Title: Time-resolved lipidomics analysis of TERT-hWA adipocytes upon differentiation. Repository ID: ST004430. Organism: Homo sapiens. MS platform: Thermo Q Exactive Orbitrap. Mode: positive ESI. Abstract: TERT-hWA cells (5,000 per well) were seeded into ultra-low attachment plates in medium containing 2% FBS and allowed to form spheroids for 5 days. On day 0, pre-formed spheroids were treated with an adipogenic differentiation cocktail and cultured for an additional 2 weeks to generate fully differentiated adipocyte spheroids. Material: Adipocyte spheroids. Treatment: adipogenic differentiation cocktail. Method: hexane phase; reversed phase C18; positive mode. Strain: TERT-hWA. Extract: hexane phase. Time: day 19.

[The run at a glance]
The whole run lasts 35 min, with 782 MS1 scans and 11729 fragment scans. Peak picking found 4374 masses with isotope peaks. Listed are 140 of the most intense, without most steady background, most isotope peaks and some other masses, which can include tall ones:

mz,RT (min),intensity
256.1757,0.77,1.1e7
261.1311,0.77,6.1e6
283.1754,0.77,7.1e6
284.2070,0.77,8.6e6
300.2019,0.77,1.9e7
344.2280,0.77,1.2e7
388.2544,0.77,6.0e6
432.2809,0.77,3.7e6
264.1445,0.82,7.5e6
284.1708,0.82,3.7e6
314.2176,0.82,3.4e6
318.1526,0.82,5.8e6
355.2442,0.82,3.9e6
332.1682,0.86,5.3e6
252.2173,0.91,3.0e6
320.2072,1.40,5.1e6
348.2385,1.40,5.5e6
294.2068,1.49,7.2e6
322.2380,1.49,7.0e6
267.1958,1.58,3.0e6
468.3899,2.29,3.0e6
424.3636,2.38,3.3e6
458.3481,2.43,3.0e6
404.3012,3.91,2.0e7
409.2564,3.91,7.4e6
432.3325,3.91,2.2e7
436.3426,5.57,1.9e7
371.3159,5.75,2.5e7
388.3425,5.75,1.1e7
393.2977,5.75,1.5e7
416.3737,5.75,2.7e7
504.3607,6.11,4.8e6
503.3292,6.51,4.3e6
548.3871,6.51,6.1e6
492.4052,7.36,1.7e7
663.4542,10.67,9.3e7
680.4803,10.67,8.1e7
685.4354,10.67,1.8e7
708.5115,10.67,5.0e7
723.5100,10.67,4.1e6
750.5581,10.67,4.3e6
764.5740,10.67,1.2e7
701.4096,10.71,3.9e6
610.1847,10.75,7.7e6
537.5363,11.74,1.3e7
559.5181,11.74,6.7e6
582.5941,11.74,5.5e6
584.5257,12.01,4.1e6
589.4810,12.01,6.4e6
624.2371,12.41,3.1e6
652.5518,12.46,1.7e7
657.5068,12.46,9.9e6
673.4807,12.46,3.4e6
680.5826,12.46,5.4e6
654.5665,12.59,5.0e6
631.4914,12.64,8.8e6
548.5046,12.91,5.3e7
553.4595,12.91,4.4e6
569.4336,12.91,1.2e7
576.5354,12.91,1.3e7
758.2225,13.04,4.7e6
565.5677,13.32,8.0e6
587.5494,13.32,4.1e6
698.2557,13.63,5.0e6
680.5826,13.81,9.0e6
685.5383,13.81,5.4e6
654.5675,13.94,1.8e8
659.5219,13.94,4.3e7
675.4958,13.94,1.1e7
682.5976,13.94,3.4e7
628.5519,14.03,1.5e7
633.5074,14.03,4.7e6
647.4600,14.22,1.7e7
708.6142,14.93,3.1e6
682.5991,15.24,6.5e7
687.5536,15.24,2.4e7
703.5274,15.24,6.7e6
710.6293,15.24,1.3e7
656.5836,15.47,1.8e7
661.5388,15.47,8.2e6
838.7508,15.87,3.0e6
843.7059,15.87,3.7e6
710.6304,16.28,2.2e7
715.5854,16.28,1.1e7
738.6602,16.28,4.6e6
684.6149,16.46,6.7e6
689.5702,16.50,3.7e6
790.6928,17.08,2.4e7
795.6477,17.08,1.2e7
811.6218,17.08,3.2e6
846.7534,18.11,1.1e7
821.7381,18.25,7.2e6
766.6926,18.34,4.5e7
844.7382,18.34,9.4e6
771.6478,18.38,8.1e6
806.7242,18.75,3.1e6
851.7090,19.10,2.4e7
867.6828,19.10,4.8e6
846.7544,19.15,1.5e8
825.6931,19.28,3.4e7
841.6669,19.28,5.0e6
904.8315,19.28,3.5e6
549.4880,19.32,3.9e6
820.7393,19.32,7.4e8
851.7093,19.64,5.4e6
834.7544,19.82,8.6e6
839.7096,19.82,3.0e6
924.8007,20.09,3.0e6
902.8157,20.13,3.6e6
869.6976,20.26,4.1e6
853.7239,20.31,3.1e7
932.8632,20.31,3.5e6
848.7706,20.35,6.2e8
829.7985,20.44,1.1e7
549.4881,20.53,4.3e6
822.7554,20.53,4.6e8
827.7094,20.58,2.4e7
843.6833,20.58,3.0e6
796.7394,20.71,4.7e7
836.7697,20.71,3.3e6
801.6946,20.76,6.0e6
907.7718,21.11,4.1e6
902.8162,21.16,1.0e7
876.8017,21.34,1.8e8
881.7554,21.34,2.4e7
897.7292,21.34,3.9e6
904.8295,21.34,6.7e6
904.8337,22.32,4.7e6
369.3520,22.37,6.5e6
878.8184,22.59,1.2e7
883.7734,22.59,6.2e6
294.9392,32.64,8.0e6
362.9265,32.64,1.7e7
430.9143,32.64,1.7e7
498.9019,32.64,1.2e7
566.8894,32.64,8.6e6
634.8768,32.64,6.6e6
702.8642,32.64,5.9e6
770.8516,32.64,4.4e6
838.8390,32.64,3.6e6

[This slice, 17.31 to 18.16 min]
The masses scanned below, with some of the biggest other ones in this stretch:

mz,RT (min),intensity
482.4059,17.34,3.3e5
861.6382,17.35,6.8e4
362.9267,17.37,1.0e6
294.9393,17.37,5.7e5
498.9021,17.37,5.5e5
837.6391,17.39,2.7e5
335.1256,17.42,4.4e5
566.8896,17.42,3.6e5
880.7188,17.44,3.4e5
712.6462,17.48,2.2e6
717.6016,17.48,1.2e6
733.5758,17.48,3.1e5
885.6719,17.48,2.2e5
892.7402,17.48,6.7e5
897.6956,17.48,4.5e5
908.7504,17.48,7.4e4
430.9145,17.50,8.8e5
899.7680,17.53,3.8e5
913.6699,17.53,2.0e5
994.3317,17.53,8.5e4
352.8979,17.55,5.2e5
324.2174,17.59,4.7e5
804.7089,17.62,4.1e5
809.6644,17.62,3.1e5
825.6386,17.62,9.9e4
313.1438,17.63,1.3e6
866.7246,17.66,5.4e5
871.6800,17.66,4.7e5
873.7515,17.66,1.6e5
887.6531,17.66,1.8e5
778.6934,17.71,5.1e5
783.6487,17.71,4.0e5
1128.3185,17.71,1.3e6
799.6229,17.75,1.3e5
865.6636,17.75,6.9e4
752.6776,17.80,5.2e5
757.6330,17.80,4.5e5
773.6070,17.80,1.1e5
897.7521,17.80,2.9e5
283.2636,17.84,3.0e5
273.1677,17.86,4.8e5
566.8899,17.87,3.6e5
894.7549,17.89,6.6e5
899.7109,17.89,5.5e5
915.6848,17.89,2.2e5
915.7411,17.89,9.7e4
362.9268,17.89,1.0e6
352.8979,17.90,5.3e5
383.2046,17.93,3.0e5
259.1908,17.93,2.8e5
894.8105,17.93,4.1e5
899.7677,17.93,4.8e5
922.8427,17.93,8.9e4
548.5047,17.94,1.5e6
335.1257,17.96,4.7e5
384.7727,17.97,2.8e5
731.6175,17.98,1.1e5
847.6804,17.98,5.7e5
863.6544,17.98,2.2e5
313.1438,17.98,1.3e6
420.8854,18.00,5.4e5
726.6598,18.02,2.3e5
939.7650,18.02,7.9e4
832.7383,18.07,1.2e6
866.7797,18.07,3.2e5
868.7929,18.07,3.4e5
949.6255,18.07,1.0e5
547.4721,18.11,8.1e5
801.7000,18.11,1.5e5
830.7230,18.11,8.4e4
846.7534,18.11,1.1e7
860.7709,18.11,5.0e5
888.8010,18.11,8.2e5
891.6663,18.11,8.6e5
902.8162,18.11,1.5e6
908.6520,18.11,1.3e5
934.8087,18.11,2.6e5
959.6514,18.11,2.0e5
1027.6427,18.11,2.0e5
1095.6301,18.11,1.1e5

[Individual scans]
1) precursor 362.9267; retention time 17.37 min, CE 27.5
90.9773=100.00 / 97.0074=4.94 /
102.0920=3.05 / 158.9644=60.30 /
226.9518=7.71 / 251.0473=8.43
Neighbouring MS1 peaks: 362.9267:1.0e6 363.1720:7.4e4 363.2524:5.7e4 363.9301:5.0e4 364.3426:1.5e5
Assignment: Reads as salt cluster ion. Estimated probability 0.94.

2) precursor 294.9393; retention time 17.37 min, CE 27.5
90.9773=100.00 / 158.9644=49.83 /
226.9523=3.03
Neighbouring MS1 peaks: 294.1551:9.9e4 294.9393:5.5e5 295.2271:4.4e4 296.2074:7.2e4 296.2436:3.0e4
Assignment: Reads as salt cluster ion. Estimated probability 0.80.

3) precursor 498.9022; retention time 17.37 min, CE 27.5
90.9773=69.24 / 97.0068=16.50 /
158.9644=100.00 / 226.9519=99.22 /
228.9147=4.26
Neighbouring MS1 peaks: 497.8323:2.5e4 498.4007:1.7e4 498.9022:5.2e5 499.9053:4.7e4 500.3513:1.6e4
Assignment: Reads as salt cluster ion. Estimated probability 0.96.

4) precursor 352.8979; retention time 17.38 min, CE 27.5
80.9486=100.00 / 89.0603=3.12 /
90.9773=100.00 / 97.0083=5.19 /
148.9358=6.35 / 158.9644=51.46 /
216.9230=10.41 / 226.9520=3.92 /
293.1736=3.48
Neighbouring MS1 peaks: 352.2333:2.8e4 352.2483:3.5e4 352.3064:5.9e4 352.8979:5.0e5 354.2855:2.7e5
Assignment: Reads as inorganic or metal-containing ion. Estimated probability 0.80.

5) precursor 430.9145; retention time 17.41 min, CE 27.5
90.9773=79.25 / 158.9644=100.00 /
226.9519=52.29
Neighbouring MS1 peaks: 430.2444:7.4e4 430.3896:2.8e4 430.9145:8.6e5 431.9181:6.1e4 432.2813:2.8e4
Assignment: Reads as salt cluster ion. Estimated probability 0.84.

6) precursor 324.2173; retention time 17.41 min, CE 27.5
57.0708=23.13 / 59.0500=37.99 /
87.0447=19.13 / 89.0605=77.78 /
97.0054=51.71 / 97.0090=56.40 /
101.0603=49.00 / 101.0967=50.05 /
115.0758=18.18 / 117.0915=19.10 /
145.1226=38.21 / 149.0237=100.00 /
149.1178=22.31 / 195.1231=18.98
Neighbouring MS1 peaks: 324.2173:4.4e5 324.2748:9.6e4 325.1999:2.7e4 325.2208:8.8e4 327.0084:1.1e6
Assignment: Assigned product ions: 149.0237 C8H5O3+, 101.0967 C6H13O+, 101.0603 C5H9O2+. Tentative composition C18H30NO4+. Estimated probability 0.84.

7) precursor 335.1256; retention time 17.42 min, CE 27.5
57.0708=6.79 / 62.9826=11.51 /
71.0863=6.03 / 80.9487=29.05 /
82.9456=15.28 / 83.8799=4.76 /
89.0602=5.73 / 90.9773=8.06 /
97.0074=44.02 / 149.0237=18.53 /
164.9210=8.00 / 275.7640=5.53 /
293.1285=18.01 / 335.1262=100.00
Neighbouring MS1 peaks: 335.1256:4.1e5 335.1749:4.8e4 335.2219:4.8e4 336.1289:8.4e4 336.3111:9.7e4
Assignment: The ion is C19H20NaO4+. Another ion of the same compound would help confirm this.

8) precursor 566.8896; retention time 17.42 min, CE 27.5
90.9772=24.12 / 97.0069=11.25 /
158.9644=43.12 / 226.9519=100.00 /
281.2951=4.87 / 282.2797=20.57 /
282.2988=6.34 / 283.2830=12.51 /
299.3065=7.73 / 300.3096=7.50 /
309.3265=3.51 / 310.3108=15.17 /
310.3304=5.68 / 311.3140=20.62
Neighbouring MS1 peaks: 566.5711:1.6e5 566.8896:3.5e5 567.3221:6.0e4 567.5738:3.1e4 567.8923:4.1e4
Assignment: Reads as salt cluster ion. Estimated probability 0.82.

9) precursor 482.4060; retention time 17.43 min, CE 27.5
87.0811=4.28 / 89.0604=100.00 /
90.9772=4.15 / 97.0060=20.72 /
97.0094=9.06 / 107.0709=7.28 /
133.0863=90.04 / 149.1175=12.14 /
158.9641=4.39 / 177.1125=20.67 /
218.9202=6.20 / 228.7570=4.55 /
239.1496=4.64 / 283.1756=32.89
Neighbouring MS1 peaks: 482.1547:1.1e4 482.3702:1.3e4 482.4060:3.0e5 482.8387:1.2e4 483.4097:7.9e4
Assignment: Assigned ions: 283.1756 C12H27O7+, 239.1496 C10H23O6+, 149.1175 C7H17O3+, 107.0709 C4H11O3+. Ion C25H56NO7+, likely [M+NH4]+ of C25H52O7; structure open. Estimated probability 0.89. Likely class: Organooxygen compounds.
Chance of each structure for C25H52O7 [M+NH4]+: CCCCCCCCCCCCCOCCOCCOCCOCCOCCOCCO (27%) | CCCCCCCCCCCC(C)OCCOCCOCCOCCOCCOCCO (in silico) (8%) | none of these (65%)

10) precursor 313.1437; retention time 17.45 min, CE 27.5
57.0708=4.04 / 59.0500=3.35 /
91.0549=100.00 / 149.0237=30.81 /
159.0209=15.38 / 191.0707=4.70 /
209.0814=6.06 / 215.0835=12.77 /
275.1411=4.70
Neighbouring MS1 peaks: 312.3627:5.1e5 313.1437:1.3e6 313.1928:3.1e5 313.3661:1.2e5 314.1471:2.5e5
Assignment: Assigned product ions: 209.0814 C11H13O4+, 191.0707 C11H11O3+, 149.0237 C8H5O3+, 91.0549 C7H7+. [M+H]+ of C19H20O4; probably Benzyl butyl phthalate, CCCCOC(=O)c1ccccc1C(=O)OCc1ccccc1 or a near isomer. Estimated probability 0.83.

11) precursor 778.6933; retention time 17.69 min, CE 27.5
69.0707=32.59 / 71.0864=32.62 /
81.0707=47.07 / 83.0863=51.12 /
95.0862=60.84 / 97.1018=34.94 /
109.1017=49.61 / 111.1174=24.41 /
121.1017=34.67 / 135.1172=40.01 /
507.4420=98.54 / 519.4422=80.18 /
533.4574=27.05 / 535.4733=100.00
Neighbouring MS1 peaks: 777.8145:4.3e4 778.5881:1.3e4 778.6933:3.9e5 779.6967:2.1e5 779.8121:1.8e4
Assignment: Fragment formulas: 535.4733 C34H63O4+, 519.4422 C33H59O4+, 507.4420 C32H59O4+, 95.0862 C7H11+. The ion is C48H92NO6+. Estimated probability 1.00. Likely class: Glycerolipids.

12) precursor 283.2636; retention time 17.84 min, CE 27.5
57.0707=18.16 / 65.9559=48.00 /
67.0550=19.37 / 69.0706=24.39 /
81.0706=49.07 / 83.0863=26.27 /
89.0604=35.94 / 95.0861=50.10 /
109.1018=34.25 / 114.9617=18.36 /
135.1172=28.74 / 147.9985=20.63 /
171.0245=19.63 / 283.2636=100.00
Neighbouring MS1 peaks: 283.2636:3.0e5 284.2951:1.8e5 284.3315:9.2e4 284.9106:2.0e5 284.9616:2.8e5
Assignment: Assigned product ions: 135.1172 C10H15+, 109.1018 C8H13+, 95.0861 C7H11+, 81.0706 C6H9+. Ion C18H35O2+, likely [M+H]+ of C18H34O2; structure open. Estimated probability 0.78.

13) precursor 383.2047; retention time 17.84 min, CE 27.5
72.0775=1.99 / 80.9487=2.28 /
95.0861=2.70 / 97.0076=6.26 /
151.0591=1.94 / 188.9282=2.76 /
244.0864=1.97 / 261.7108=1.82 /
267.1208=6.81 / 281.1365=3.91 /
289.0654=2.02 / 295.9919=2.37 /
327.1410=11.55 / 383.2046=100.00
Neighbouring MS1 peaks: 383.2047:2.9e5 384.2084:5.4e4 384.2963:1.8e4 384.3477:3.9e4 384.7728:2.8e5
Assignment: Assigned product ions: 281.1365 C13H22NaO5+, 267.1208 C12H20NaO5+, 95.0861 C7H11+. Tentative composition C18H32NaO7+.

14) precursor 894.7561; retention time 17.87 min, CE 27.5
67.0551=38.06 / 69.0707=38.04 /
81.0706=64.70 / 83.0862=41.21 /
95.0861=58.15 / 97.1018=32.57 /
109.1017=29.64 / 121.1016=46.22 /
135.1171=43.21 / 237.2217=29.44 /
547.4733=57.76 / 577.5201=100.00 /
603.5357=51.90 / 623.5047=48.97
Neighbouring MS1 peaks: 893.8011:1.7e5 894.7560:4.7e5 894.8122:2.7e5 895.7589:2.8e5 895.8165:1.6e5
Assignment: Assigned product ions: 577.5201 C37H69O4+, 81.0706 C6H9+. [M+NH4]+ of TG 54:7, C57H96O6 (rule-based lipid annotation).

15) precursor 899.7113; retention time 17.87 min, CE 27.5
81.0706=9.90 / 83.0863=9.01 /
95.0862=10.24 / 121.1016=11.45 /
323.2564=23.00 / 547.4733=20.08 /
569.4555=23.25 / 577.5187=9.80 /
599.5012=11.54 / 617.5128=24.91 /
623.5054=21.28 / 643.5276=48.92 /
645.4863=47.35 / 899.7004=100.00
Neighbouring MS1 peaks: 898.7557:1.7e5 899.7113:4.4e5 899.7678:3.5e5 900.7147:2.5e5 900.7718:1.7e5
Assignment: Elutes with scan 14, and together they fit one molecule, C57H96O6, as [M+NH4]+ there and [M+Na]+ here. So this ion is probably C57H96NaO6+.

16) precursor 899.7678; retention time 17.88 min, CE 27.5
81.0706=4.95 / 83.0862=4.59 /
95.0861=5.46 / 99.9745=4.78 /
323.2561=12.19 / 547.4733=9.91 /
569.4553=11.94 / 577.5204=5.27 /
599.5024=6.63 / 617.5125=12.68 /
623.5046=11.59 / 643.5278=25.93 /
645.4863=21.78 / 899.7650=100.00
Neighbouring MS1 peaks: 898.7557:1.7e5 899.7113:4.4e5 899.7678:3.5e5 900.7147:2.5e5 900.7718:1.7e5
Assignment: Low-mass fragments fit 95.0861 C7H11+, 83.0862 C6H11+, 81.0706 C6H9+. Formula: undetermined. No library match. The spectrum may be mixed.

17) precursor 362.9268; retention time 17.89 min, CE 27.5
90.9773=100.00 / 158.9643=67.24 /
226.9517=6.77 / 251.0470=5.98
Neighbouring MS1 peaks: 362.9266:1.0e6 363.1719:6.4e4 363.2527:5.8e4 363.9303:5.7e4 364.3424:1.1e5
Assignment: Reads as salt cluster ion. Estimated probability 0.94.

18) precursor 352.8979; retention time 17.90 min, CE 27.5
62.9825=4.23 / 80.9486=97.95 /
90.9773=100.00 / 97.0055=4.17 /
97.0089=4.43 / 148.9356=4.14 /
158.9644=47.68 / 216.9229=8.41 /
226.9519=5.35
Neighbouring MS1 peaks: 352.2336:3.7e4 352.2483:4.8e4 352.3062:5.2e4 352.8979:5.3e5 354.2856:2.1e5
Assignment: Reads as inorganic or metal-containing ion. Estimated probability 0.80.

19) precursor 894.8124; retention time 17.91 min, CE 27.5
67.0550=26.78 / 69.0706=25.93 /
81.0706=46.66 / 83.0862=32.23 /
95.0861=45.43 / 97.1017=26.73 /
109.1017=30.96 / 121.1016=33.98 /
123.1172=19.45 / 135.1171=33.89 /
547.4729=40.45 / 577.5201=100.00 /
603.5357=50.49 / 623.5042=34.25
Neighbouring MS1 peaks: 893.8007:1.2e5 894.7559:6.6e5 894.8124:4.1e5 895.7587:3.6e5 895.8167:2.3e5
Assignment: Fragment formulas: 577.5201 C37H69O4+, 81.0706 C6H9+. Tentative composition C55H108NO7+. Estimated probability 0.59. The spectrum may be mixed.

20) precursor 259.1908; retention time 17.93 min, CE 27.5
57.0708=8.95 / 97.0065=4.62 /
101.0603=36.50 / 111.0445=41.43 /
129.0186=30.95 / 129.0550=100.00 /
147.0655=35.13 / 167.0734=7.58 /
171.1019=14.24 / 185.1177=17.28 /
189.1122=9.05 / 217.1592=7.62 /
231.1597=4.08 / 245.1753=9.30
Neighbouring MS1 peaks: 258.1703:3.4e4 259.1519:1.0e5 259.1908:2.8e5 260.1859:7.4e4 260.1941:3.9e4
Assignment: Fragment formulas: 147.0655 C6H11O4+, 129.0550 C6H9O3+, 111.0445 C6H7O2+, 101.0603 C5H9O2+. Ion C14H27O4+, likely [M+H]+ of C14H26O4; structure open. Estimated probability 1.00.

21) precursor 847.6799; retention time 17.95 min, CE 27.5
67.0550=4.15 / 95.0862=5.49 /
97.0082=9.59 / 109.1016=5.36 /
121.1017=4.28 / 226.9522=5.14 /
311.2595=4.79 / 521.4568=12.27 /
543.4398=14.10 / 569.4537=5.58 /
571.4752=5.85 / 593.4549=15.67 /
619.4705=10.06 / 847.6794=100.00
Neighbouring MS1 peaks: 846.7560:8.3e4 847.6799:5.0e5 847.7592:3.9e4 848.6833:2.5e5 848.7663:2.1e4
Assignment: Peaks explained: 619.4705 C39H64NaO4+, 593.4549 C37H62NaO4+, 571.4752 C37H63O4+, 543.4398 C33H60NaO4+, 109.1016 C8H13+, 95.0862 C7H11+. Tentative composition C53H92NaO6+.

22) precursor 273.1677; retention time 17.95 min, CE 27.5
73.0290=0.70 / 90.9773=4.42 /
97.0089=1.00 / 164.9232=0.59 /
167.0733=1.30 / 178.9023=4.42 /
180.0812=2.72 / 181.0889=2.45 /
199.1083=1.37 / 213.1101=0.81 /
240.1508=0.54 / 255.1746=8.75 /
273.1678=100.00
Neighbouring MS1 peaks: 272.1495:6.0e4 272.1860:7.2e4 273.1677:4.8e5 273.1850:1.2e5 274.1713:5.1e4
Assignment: The ion is C12H26NaO5+. Another ion of the same compound would help confirm this.

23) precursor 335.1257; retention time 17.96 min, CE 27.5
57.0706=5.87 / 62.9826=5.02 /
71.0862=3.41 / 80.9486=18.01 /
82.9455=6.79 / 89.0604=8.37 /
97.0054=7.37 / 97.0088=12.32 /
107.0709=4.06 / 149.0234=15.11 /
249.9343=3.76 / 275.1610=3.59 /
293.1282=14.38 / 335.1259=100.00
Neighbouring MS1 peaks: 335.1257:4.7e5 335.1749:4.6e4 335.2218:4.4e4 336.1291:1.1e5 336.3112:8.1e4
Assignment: The ion is C19H20NaO4+. Another ion of the same compound would help confirm this.

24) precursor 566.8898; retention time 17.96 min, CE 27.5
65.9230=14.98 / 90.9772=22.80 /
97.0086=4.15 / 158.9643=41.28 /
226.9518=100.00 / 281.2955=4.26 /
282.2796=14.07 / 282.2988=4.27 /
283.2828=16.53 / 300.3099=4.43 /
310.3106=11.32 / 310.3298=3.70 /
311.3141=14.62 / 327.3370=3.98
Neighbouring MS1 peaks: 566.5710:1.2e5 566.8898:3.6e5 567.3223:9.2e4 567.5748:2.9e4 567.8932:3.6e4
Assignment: Reads as salt cluster ion. Estimated probability 0.82.

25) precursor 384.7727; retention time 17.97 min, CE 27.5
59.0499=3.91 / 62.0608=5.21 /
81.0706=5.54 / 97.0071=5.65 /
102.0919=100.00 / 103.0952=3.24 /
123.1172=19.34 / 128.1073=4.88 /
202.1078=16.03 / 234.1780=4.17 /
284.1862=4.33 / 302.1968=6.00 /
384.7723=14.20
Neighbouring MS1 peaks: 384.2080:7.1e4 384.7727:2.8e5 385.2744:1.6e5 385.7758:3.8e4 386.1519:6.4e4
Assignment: Low-mass fragments fit 123.1172 C9H15+, 102.0919 C5H12NO+, 81.0706 C6H9+, 62.0608 C2H8NO+. Formula: undetermined. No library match.

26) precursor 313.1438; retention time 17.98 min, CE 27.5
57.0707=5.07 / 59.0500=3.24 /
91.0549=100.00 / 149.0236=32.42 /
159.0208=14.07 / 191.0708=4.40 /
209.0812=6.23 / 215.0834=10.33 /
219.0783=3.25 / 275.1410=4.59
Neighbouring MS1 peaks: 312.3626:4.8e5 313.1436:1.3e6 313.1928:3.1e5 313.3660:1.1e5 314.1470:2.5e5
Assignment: Fragment formulas: 209.0812 C11H13O4+, 191.0708 C11H11O3+, 149.0236 C8H5O3+, 91.0549 C7H7+, 57.0707 C4H9+. [M+H]+ of C19H20O4; probably Benzyl butyl phthalate, CCCCOC(=O)c1ccccc1C(=O)OCc1ccccc1 or a near isomer. Estimated probability 0.83. Likely class: Benzene and substituted derivatives.

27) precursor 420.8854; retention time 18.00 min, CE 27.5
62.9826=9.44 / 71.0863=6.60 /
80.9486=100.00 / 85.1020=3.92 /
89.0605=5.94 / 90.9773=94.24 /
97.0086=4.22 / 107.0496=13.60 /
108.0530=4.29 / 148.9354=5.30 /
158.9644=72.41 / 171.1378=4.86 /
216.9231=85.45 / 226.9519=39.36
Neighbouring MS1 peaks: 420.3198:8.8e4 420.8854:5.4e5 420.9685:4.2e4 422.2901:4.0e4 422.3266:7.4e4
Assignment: Reads as inorganic or metal-containing ion. Estimated probability 0.80.

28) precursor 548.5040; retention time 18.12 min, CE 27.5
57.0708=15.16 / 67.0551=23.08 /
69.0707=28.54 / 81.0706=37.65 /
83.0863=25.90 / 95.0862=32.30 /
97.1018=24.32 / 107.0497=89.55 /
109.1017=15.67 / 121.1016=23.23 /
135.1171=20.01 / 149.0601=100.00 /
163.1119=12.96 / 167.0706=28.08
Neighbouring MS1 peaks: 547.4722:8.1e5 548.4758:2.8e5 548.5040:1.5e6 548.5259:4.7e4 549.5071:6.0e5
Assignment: [M+NH4]+ of C35H62O3; probably Irganox 1076, CCCCCCCCCCCCCCCCCCOC(=O)CCc1cc(C(C)(C)C)c(O)c(C(C)(C)C)c1 or a near isomer. Estimated probability 0.78. Likely class: Fatty Acyls. A better scan would help confirm this.

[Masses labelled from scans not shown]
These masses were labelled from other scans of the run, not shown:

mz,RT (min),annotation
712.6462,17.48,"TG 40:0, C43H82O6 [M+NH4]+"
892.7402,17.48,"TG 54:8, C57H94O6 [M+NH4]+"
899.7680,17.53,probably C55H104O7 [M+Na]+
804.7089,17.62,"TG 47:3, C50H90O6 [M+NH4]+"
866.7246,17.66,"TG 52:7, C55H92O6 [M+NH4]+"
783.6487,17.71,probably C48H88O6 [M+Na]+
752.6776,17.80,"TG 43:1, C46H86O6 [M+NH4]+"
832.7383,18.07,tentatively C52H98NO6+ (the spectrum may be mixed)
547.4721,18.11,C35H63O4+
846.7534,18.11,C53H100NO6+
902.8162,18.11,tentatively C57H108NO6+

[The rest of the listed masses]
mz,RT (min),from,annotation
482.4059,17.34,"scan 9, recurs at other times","probably C25H52O7 [M+NH4]+ (perhaps background, or a peak's tail)"
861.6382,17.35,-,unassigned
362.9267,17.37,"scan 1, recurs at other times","probably a salt cluster ion (perhaps background, or a peak's tail)"
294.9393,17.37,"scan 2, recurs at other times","probably a salt cluster ion (perhaps background, or a peak's tail)"
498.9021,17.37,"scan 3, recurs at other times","probably a salt cluster ion (perhaps background, or a peak's tail)"
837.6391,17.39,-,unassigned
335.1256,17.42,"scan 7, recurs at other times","probably C19H20NaO4+ (perhaps background, or a peak's tail)"
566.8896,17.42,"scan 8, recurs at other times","probably a salt cluster ion (perhaps background, or a peak's tail)"
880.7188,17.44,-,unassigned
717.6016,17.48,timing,probably [M+Na]+ of the molecule that gives 712.6462 (TG 40:0)
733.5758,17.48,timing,probably [M+K]+ of the molecule that gives 712.6462 (TG 40:0)
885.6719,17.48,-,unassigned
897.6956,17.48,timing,probably [M+Na]+ of the molecule that gives 892.7402 (TG 54:8)
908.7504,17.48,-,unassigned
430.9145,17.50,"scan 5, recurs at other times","probably a salt cluster ion (perhaps background, or a peak's tail)"
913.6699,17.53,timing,probably [M+K]+ of the molecule that gives 892.7402 (TG 54:8)
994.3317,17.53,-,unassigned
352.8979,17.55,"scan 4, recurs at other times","probably an inorganic or metal-containing ion (perhaps background, or a peak's tail)"
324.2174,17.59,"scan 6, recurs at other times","tentatively C18H30NO4+ (perhaps background, or a peak's tail)"
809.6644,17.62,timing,probably [M+Na]+ of the molecule that gives 804.7089 (TG 47:3)
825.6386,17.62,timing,probably [M+K]+ of the molecule that gives 804.7089 (TG 47:3)
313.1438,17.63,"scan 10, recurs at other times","likely Benzyl butyl phthalate or an isomer, C19H20O4 [M+H]+, usually a lab contaminant (perhaps background, or a peak's tail)"
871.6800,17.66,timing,probably [M+Na]+ of the molecule that gives 866.7246 (TG 52:7)
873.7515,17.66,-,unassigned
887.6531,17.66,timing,probably [M+K]+ of the molecule that gives 866.7246 (TG 52:7)
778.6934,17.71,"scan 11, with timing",probably [M+NH4]+ of the molecule that gives 783.6487 (C48H88O6)
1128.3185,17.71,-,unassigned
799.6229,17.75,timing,probably [M+K]+ of the molecule that gives 783.6487 (C48H88O6)
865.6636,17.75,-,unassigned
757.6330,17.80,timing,probably [M+Na]+ of the molecule that gives 752.6776 (TG 43:1)
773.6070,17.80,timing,probably [M+K]+ of the molecule that gives 752.6776 (TG 43:1)
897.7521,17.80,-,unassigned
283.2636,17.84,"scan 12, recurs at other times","probably C18H34O2 [M+H]+ (perhaps background, or a peak's tail)"
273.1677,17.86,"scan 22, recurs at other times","probably C12H26NaO5+ (perhaps background, or a peak's tail)"
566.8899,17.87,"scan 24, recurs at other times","probably a salt cluster ion (perhaps background, or a peak's tail)"
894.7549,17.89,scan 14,"TG 54:7, C57H96O6 [M+NH4]+"
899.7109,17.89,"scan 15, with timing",probably [M+Na]+ of the molecule that gives 894.7549 (TG 54:7)
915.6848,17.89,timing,probably [M+K]+ of the molecule that gives 894.7549 (TG 54:7)
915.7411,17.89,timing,probably [M+K]+ of the molecule that gives 894.8105 (tentatively C55H104O7)
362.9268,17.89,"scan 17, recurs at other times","probably a salt cluster ion (perhaps background, or a peak's tail)"
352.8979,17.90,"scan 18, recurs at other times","probably an inorganic or metal-containing ion (perhaps background, or a peak's tail)"
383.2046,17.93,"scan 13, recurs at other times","tentatively C18H32NaO7+ (perhaps background, or a peak's tail)"
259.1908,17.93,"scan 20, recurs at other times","probably C14H26O4 [M+H]+ (perhaps background, or a peak's tail)"
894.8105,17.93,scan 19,"tentatively C55H108NO7+ (the spectrum may be mixed), which with 899.7677 and 915.7411 fits [M+NH4]+ of C55H104O7"
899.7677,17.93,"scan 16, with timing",probably [M+Na]+ of the molecule that gives 894.8105 (tentatively C55H104O7)
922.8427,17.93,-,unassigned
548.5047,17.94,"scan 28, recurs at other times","likely Irganox 1076 or an isomer, C35H62O3 [M+NH4]+, usually a lab contaminant (perhaps background, or a peak's tail)"
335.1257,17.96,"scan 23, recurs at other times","probably C19H20NaO4+ (perhaps background, or a peak's tail)"
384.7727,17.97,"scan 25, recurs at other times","unassigned (perhaps background, or a peak's tail)"
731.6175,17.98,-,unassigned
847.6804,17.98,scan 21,tentatively C53H92NaO6+
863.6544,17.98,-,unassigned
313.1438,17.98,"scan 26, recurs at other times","likely Benzyl butyl phthalate or an isomer, C19H20O4 [M+H]+, usually a lab contaminant (perhaps background, or a peak's tail)"
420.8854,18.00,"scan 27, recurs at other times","probably an inorganic or metal-containing ion (perhaps background, or a peak's tail)"
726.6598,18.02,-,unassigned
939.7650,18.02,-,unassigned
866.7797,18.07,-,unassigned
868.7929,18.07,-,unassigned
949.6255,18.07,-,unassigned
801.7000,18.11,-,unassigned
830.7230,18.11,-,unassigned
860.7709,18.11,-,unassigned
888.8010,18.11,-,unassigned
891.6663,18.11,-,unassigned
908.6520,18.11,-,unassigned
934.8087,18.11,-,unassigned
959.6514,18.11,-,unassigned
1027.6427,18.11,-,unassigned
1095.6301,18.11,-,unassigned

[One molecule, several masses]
- At 17.48 min, 3 masses probably come from one molecule, TG 40:0 (C43H82O6): 712.6462 [M+NH4]+, 717.6016 [M+Na]+ and 733.5758 [M+K]+.
- At 17.48 min, 3 masses probably come from one molecule, TG 54:8 (C57H94O6): 892.7402 [M+NH4]+, 897.6956 [M+Na]+ and 913.6699 [M+K]+.
- At 17.62 min, 3 masses probably come from one molecule, TG 47:3 (C50H90O6): 804.7089 [M+NH4]+, 809.6644 [M+Na]+ and 825.6386 [M+K]+.
- At 17.66 min, 3 masses probably come from one molecule, TG 52:7 (C55H92O6): 866.7246 [M+NH4]+, 871.6800 [M+Na]+ and 887.6531 [M+K]+.
- At 17.71 min, 3 masses probably come from one molecule, C48H88O6: 783.6487 [M+Na]+, 778.6934 [M+NH4]+ and 799.6229 [M+K]+.
- At 17.80 min, 3 masses probably come from one molecule, TG 43:1 (C46H86O6): 752.6776 [M+NH4]+, 757.6330 [M+Na]+ and 773.6070 [M+K]+.
- At 17.89 min, 3 masses probably come from one molecule, TG 54:7 (C57H96O6): 894.7549 [M+NH4]+, 899.7109 [M+Na]+ and 915.6848 [M+K]+.
- At 17.93 min, 3 masses probably come from one molecule, C55H104O7: 894.8105 [M+NH4]+, 899.7677 [M+Na]+ and 915.7411 [M+K]+.